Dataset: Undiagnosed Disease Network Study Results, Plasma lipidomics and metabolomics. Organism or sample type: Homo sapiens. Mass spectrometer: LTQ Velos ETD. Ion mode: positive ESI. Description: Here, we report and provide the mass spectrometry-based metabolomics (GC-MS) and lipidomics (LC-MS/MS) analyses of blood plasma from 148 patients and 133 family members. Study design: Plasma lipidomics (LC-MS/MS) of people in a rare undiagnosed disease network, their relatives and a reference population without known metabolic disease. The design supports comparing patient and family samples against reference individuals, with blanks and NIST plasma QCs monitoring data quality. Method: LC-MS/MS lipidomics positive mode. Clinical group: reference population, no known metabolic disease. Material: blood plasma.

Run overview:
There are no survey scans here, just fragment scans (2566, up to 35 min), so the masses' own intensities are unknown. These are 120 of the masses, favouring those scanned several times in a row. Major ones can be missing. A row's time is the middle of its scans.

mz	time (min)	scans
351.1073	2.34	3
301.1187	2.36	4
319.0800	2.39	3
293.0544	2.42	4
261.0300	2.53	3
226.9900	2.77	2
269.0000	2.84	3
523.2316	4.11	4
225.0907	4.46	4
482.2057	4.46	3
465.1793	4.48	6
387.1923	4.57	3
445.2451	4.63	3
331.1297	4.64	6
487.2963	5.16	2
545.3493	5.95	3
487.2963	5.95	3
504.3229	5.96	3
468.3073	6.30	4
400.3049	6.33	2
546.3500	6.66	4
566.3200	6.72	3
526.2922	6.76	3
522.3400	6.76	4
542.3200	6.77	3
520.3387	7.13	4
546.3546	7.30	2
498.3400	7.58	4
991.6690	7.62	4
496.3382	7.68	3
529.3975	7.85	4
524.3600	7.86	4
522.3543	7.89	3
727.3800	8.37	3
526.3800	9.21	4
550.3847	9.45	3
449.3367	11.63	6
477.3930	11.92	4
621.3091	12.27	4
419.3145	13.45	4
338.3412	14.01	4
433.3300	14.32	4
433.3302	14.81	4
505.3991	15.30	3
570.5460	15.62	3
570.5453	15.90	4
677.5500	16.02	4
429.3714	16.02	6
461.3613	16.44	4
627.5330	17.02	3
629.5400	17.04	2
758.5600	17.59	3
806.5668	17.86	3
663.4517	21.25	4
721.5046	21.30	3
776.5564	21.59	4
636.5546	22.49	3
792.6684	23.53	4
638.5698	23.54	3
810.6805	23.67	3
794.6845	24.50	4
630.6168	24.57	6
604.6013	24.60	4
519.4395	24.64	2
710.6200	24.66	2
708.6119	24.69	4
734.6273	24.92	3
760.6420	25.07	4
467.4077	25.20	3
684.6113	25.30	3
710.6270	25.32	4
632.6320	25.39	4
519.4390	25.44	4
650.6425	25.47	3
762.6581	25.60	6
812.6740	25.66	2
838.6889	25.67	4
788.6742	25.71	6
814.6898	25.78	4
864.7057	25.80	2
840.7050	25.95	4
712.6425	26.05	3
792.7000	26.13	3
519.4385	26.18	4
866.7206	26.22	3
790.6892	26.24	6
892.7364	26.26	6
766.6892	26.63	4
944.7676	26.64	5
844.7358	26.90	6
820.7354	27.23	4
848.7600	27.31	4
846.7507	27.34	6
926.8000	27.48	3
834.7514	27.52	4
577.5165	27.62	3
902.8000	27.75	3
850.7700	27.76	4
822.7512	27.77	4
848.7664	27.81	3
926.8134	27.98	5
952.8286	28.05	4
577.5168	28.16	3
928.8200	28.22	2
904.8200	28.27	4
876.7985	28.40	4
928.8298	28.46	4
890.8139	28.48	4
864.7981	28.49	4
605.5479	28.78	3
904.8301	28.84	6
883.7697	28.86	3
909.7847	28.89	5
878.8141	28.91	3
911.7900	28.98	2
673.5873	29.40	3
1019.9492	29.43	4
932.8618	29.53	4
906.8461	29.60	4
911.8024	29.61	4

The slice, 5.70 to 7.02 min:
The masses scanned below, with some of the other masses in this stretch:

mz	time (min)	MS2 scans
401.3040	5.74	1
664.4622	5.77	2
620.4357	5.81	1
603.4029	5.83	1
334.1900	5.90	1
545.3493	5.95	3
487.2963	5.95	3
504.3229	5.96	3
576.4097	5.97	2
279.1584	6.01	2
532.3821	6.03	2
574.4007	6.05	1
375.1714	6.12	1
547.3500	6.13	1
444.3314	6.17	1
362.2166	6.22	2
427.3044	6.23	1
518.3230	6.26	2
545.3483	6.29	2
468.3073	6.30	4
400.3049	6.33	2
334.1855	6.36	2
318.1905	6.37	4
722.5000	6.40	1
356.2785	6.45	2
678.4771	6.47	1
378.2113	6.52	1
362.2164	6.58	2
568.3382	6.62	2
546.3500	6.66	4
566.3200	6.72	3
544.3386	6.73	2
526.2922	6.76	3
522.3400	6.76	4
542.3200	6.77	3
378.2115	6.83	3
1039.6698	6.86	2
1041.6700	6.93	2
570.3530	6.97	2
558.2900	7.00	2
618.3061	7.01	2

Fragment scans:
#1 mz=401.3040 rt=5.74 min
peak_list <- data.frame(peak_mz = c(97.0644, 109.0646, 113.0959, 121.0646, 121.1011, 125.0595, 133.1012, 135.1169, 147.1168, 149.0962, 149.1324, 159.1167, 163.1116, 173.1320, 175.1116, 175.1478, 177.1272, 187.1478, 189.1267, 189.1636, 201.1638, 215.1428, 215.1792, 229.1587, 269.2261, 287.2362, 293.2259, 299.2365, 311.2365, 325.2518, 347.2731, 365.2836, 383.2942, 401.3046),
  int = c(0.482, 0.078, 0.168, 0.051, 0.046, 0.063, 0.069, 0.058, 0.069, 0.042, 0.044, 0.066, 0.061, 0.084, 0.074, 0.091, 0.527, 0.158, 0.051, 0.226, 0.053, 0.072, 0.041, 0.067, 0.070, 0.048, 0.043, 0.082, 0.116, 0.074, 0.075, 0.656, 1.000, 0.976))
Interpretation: Ion C26H41O3+, likely [M+H]+ of C26H40O3; structure open. Likely class: Steroids and steroid derivatives.
Peak assignments:
  97.0644: C6H9O+
  109.0646: C7H9O+
  113.0959: C7H13O+
  121.0646: C8H9O+
  121.1011: C9H13+
  125.0595: C7H9O2+
  133.1012: C10H13+
  135.1169: C10H15+
  147.1168: C11H15+
  149.0962: C10H13O+
  149.1324: C11H17+
  159.1167: C12H15+
  163.1116: C11H15O+
  173.1320: C13H17+
  175.1116: C12H15O+
  175.1478: C13H19+
  177.1272: C12H17O+
  187.1478: C14H19+
  189.1267: C13H17O+
  189.1636: C14H21+
  201.1638: C15H21+
  215.1428: C15H19O+
  215.1792: C16H23+
  229.1587: C16H21O+
  269.2261: C20H29+
  287.2362: C20H31O+
  299.2365: C21H31O+
  311.2365: C22H31O+
  325.2518: C23H33O+
  347.2731: C26H35+
  365.2836: C26H37O+
  383.2942: C26H39O2+
  401.3046: C26H41O3+ (precursor)
Structure candidates for C26H40O3 [M+H]+, most likely first:
  5% CCC(=O)CCC(C)C1CCC2C3C(O)CC4=CC(=O)CCC4(C)C3CCC12C
  3% CC(CCC(C)C1CCC2C3CCC4=CC(=O)CCC4(C)C3CCC12C)C(=O)O
  3% CCC(=O)CCC(C)C1CCC2C3CCC4=CC(=O)CCC4(C)C3(O)CCC12C
  89% not listed

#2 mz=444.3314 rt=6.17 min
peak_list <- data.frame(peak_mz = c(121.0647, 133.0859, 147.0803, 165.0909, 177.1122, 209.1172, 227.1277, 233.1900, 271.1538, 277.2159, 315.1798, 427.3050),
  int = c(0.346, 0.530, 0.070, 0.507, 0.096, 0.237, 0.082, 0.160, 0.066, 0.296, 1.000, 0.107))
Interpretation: [M+NH4]+ of C24H42O6, probably CC(C)(C)CC(C)(C)c1ccc(OCCOCCOCCOCCOCCO)cc1. Likely class: Benzene and substituted derivatives.
Peak assignments:
  121.0647: C8H9O+
  147.0803: C10H11O+
  165.0909: C10H13O2+
  209.1172: C12H17O3+
  227.1277: C12H19O4+
  233.1900: C16H25O+ from *CCOc1ccc(C(C)(C)CC(C)(C)C)cc1
  271.1538: C14H23O5+
  315.1798: C16H27O6+ from *c1ccc(OCCOCCOCCOCCOCCO)cc1
  427.3050: C24H43O6+
Structure candidates for C24H42O6 [M+NH4]+, most likely first:
  71% CC(C)(C)CC(C)(C)c1ccc(OCCOCCOCCOCCOCCO)cc1
  4% CCCCCC(C)(C)c1ccc(OCCOCCOCCOCCOCCO)cc1
  25% not listed

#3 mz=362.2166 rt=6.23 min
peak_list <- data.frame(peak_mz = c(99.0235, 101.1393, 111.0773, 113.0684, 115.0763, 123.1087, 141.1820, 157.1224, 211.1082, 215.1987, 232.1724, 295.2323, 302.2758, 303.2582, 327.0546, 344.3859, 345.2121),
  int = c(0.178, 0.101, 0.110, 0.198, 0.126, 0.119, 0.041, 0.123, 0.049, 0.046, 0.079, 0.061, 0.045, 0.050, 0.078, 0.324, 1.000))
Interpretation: Ion formula C17H32NO7+; adduct and structure open. A better scan would help confirm this.

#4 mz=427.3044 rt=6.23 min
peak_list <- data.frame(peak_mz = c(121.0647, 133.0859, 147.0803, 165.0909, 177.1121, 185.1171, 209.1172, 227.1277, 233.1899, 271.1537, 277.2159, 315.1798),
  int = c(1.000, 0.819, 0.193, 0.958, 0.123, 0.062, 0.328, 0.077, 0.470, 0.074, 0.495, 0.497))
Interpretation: Elutes with scan 2, and together they fit one molecule, C24H42O6, as [M+NH4]+ there and [M+H]+ here. [M+H]+ of C24H42O6; best candidate, uncertain: CC(C)(C)CC(C)(C)c1ccc(OCCOCCOCCOCCOCCO)cc1. Likely class: Benzene and substituted derivatives.
Peak assignments:
  121.0647: C8H9O+
  147.0803: C10H11O+
  165.0909: C10H13O2+
  185.1171: C10H17O3+
  209.1172: C12H17O3+
  227.1277: C12H19O4+
  233.1899: C16H25O+
  271.1537: C14H23O5+
  277.2159: C18H29O2+
  315.1798: C16H27O6+
Structure candidates for C24H42O6 [M+H]+, most likely first:
  69% CC(C)(C)CC(C)(C)c1ccc(OCCOCCOCCOCCOCCO)cc1
  4% CCCCCC(C)(C)c1ccc(OCCOCCOCCOCCOCCO)cc1
  27% not listed

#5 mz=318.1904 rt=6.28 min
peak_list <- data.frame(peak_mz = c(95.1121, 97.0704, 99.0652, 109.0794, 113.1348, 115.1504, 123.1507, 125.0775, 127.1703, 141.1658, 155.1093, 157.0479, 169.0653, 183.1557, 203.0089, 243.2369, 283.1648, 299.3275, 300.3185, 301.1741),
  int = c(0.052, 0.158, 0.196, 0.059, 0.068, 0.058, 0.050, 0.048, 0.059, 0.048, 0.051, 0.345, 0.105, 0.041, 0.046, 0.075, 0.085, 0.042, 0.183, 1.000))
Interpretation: Ion formula C15H28NO6+; adduct and structure open. A better scan would help confirm this. Much of the strong signal is not assigned to this ion.

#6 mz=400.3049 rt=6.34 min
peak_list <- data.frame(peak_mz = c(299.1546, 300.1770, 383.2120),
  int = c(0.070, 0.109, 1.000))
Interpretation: Tentative composition C22H42NO5+. A better scan would help confirm this. Much of the strong signal is not assigned to this ion.

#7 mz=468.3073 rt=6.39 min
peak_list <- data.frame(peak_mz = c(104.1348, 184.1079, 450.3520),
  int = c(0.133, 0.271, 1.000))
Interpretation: Tentative composition C22H47NO7P+. Much of the strong signal is not assigned to this ion.

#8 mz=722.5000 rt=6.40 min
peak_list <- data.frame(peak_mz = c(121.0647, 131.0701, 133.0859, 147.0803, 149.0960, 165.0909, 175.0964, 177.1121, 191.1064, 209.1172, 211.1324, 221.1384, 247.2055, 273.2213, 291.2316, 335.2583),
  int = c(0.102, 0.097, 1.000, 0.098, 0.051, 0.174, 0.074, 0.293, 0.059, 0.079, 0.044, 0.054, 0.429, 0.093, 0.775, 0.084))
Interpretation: Tentatively CCCCCCCCCc1ccc(OCCOCCOCCOCCOCCOCCOCCOCCOCCOCCOCCO)cc1 or a related isomer (C37H68O12, [M+NH4]+). Likely class: Phenol ethers.
Peak assignments:
  121.0647: C8H9O+
  131.0701: C6H11O3+
  133.0859: C6H13O3+
  147.0803: C10H11O+
  149.0960: C10H13O+
  165.0909: C10H13O2+
  175.0964: C8H15O4+
  177.1121: C8H17O4+
  191.1064: C12H15O2+
  209.1172: C12H17O3+
  211.1324: C12H19O3+
  221.1384: C10H21O5+
  247.2055: C17H27O+
  273.2213: C19H29O+
  291.2316: C19H31O2+
  335.2583: C21H35O3+
Structure candidates for C37H68O12 [M+NH4]+, most likely first:
  39% CCCCCCCCCc1ccc(OCCOCCOCCOCCOCCOCCOCCOCCOCCOCCOCCO)cc1
  5% CCCCCCC(C)(C)c1ccc(OCCOCCOCCOCCOCCOCCOCCOCCOCCOCCOCCO)cc1
  5% CCC(C)CCC(CC)c1ccc(OCCOCCOCCOCCOCCOCCOCCOCCOCCOCCOCCO)cc1
  4% CCCCCC(C)(CC)c1ccc(OCCOCCOCCOCCOCCOCCOCCOCCOCCOCCOCCO)cc1
  47% not listed

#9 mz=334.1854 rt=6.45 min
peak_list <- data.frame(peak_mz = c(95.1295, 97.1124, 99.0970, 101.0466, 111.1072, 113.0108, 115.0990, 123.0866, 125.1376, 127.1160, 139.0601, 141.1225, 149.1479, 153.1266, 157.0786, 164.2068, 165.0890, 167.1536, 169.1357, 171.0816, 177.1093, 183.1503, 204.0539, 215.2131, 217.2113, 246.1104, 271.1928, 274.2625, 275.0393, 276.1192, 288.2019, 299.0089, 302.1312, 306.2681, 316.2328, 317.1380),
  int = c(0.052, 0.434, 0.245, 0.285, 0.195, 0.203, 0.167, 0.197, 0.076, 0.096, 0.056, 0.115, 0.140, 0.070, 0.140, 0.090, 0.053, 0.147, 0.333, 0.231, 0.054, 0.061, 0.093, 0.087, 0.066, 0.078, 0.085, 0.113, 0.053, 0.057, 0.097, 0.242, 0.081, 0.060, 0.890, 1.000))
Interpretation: Ion formula C15H28NO7+; adduct and structure open. A better scan would help confirm this.

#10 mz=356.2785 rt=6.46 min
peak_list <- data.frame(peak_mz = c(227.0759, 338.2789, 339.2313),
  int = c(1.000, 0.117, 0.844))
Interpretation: Tentative composition C20H38NO4+. A better scan would help confirm this. Much of the strong signal is not assigned to this ion.

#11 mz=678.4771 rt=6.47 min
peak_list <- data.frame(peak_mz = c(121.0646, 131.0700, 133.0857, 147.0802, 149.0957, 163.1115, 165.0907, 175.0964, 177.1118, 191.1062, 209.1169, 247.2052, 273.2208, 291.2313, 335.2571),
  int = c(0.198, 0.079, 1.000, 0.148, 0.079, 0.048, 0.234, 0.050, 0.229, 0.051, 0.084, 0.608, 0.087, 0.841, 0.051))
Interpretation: Tentatively CCCCCCCCCc1ccc(OCCOCCOCCOCCOCCOCCOCCOCCOCCOCCO)cc1 or a related isomer (C35H64O11, [M+NH4]+). Likely class: Phenol ethers.
Peak assignments:
  121.0646: C8H9O+
  131.0700: C6H11O3+
  133.0857: C6H13O3+
  147.0802: C10H11O+
  149.0957: C10H13O+
  163.1115: C11H15O+
  165.0907: C10H13O2+
  175.0964: C8H15O4+
  177.1118: C8H17O4+
  191.1062: C12H15O2+
  209.1169: C12H17O3+
  247.2052: C17H27O+
  273.2208: C19H29O+
  291.2313: C19H31O2+
  335.2571: C21H35O3+
Structure candidates for C35H64O11 [M+NH4]+, most likely first:
  34% CCCCCCCCCc1ccc(OCCOCCOCCOCCOCCOCCOCCOCCOCCOCCO)cc1
  6% CC(C)CC(C)CC(C)c1ccc(OCCOCCOCCOCCOCCOCCOCCOCCOCCOCCO)cc1
  6% CCC(C)CCC(CC)c1ccc(OCCOCCOCCOCCOCCOCCOCCOCCOCCOCCO)cc1
  4% CCCCCCC(C)(C)c1ccc(OCCOCCOCCOCCOCCOCCOCCOCCOCCOCCO)cc1
  3% CC(C)CCCCCCc1ccc(OCCOCCOCCOCCOCCOCCOCCOCCOCCOCCO)cc1
  47% not listed

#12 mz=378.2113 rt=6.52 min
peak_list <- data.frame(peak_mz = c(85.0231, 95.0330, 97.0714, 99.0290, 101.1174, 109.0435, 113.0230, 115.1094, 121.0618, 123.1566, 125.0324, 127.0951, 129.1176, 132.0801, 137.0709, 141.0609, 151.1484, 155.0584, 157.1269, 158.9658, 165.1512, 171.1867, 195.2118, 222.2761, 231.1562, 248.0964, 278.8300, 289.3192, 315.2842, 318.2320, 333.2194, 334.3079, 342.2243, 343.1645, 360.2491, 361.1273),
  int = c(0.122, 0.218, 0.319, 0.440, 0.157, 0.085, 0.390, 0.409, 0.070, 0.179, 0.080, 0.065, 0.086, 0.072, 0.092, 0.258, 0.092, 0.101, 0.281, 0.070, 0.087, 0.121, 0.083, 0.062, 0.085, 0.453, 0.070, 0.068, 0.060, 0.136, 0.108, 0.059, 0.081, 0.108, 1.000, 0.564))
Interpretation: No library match. No formula scored well. Fragments with one fitting formula: 151.1484 C11H19+, 137.0709 C7H9N2O+, 132.0801 C9H10N+, 113.0230 C5H5O3+.

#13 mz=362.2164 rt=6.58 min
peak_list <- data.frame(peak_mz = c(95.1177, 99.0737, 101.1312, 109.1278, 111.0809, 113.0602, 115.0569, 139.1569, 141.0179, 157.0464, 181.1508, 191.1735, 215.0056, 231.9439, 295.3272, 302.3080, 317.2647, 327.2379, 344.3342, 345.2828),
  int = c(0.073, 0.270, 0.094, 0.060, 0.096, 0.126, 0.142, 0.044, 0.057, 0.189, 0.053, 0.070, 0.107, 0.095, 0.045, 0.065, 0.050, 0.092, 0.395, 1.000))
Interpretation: Ion formula C17H32NO7+; adduct and structure open. A better scan would help confirm this.

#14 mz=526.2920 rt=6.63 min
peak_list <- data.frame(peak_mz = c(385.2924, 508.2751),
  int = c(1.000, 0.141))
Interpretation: Ion formula C27H45NO7P+; adduct and structure open. A better scan would help confirm this.

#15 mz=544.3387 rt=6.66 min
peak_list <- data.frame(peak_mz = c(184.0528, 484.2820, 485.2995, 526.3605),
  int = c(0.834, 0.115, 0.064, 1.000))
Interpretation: Tentative composition C28H51NO7P+. A better scan would help confirm this. Much of the strong signal is not assigned to this ion.

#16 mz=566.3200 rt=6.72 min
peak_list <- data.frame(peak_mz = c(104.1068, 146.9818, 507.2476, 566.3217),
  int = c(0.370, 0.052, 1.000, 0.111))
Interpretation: Likely the lipid LPC 20:4 (C28H50NO7P, [M+Na]+).
Peak assignments:
  104.1068: C5H14NO+
  146.9818: C2H5NaO4P+
  507.2476: C25H41NaO7P+
  566.3217: C28H50NNaO7P+ (precursor)

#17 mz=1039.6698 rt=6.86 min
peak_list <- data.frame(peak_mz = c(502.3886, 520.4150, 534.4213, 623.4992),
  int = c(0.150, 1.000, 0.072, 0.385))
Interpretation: Tentative composition C52H101N2O14P2+. A better scan would help confirm this. Much of the strong signal is not assigned to this ion.

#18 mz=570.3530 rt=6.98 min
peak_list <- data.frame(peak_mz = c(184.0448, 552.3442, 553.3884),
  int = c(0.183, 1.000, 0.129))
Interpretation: Likely the lipid LPC 22:5 (C30H52NO7P, [M+H]+). A better scan would help confirm this.
Peak assignments:
  552.3442: C30H51NO6P+

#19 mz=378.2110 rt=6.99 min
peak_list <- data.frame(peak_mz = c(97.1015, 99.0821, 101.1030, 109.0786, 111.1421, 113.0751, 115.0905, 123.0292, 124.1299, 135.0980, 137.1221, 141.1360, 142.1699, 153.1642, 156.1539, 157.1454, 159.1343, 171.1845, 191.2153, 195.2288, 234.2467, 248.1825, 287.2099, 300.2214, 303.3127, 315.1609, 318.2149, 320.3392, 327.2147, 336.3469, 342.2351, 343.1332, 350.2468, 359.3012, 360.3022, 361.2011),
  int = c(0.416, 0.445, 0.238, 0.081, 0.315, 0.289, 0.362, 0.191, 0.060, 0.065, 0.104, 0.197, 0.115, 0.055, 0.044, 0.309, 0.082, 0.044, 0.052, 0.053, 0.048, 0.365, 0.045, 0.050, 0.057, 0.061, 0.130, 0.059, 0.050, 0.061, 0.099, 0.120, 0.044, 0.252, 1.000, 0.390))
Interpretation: Tentative composition C17H32NO8+. A better scan would help confirm this.

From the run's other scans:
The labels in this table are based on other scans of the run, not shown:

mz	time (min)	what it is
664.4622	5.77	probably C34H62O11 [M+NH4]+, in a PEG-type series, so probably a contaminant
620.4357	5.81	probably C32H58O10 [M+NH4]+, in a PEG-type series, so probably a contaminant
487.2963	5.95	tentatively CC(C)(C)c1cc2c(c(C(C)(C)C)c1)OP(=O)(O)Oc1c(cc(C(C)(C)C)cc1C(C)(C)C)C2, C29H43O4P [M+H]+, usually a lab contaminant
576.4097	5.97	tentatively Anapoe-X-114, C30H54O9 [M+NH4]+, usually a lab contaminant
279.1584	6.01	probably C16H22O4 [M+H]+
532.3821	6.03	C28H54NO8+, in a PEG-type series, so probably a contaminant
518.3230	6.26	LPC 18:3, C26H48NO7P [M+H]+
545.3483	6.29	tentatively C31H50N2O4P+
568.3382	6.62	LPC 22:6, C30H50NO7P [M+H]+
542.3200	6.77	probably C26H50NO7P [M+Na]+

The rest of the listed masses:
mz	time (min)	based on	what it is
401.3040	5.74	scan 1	probably C26H40O3 [M+H]+
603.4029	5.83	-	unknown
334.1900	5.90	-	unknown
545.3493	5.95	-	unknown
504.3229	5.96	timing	probably [M+NH4]+ of the molecule that gives 487.2963 (C29H43O4P), usually a lab contaminant
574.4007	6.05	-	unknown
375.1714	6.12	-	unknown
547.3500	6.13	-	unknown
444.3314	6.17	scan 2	likely CC(C)(C)CC(C)(C)c1ccc(OCCOCCOCCOCCOCCO)cc1, C24H42O6 [M+NH4]+, usually a lab contaminant
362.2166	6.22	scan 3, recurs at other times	probably C17H32NO7+ (perhaps background, or a peak's tail)
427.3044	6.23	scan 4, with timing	probably [M+H]+ of the molecule that gives 444.3314 (likely CC(C)(C)CC(C)(C)c1ccc(OCCOCCOCCOCCOCCO)cc1), usually a lab contaminant
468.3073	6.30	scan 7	tentatively C22H47NO7P+ (the spectrum may be mixed)
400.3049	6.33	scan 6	tentatively C22H42NO5+ (the spectrum may be mixed)
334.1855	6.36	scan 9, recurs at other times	probably C15H28NO7+ (perhaps background, or a peak's tail)
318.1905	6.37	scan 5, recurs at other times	probably C15H28NO6+ (the spectrum may be mixed) (perhaps background, or a peak's tail)
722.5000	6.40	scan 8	tentatively CCCCCCCCCc1ccc(OCCOCCOCCOCCOCCOCCOCCOCCOCCOCCOCCO)cc1 or an isomer, C37H68O12 [M+NH4]+, usually a lab contaminant
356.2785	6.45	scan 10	tentatively C20H38NO4+ (the spectrum may be mixed)
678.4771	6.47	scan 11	tentatively CCCCCCCCCc1ccc(OCCOCCOCCOCCOCCOCCOCCOCCOCCOCCO)cc1 or an isomer, C35H64O11 [M+NH4]+, usually a lab contaminant
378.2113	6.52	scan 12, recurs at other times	unknown (perhaps background, or a peak's tail)
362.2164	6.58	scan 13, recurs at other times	probably C17H32NO7+ (perhaps background, or a peak's tail)
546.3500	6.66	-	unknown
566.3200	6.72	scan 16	likely LPC 20:4, C28H50NO7P [M+Na]+
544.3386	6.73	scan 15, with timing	probably [M+H]+ of the molecule that gives 566.3200 (likely LPC 20:4)
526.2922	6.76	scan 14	probably C27H45NO7P+
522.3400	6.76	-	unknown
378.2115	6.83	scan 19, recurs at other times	tentatively C17H32NO8+ (perhaps background, or a peak's tail)
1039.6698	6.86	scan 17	tentatively C52H101N2O14P2+ (the spectrum may be mixed)
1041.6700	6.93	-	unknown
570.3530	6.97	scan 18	likely LPC 22:5, C30H52NO7P [M+H]+
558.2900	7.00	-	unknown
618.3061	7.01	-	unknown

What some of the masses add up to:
- At 5.95 min, 2 masses probably come from one molecule, tentatively CC(C)(C)c1cc2c(c(C(C)(C)C)c1)OP(=O)(O)Oc1c(cc(C(C)(C)C)cc1C(C)(C)C)C2 (C29H43O4P), usually a lab contaminant: 487.2963 [M+H]+ and 504.3229 [M+NH4]+.
- At 6.17 min, 2 masses probably come from one molecule, likely CC(C)(C)CC(C)(C)c1ccc(OCCOCCOCCOCCOCCO)cc1 (C24H42O6), usually a lab contaminant: 444.3314 [M+NH4]+ and 427.3044 [M+H]+.
- At 6.72 min, 2 masses probably come from one molecule, likely LPC 20:4 (C28H50NO7P): 566.3200 [M+Na]+ and 544.3386 [M+H]+.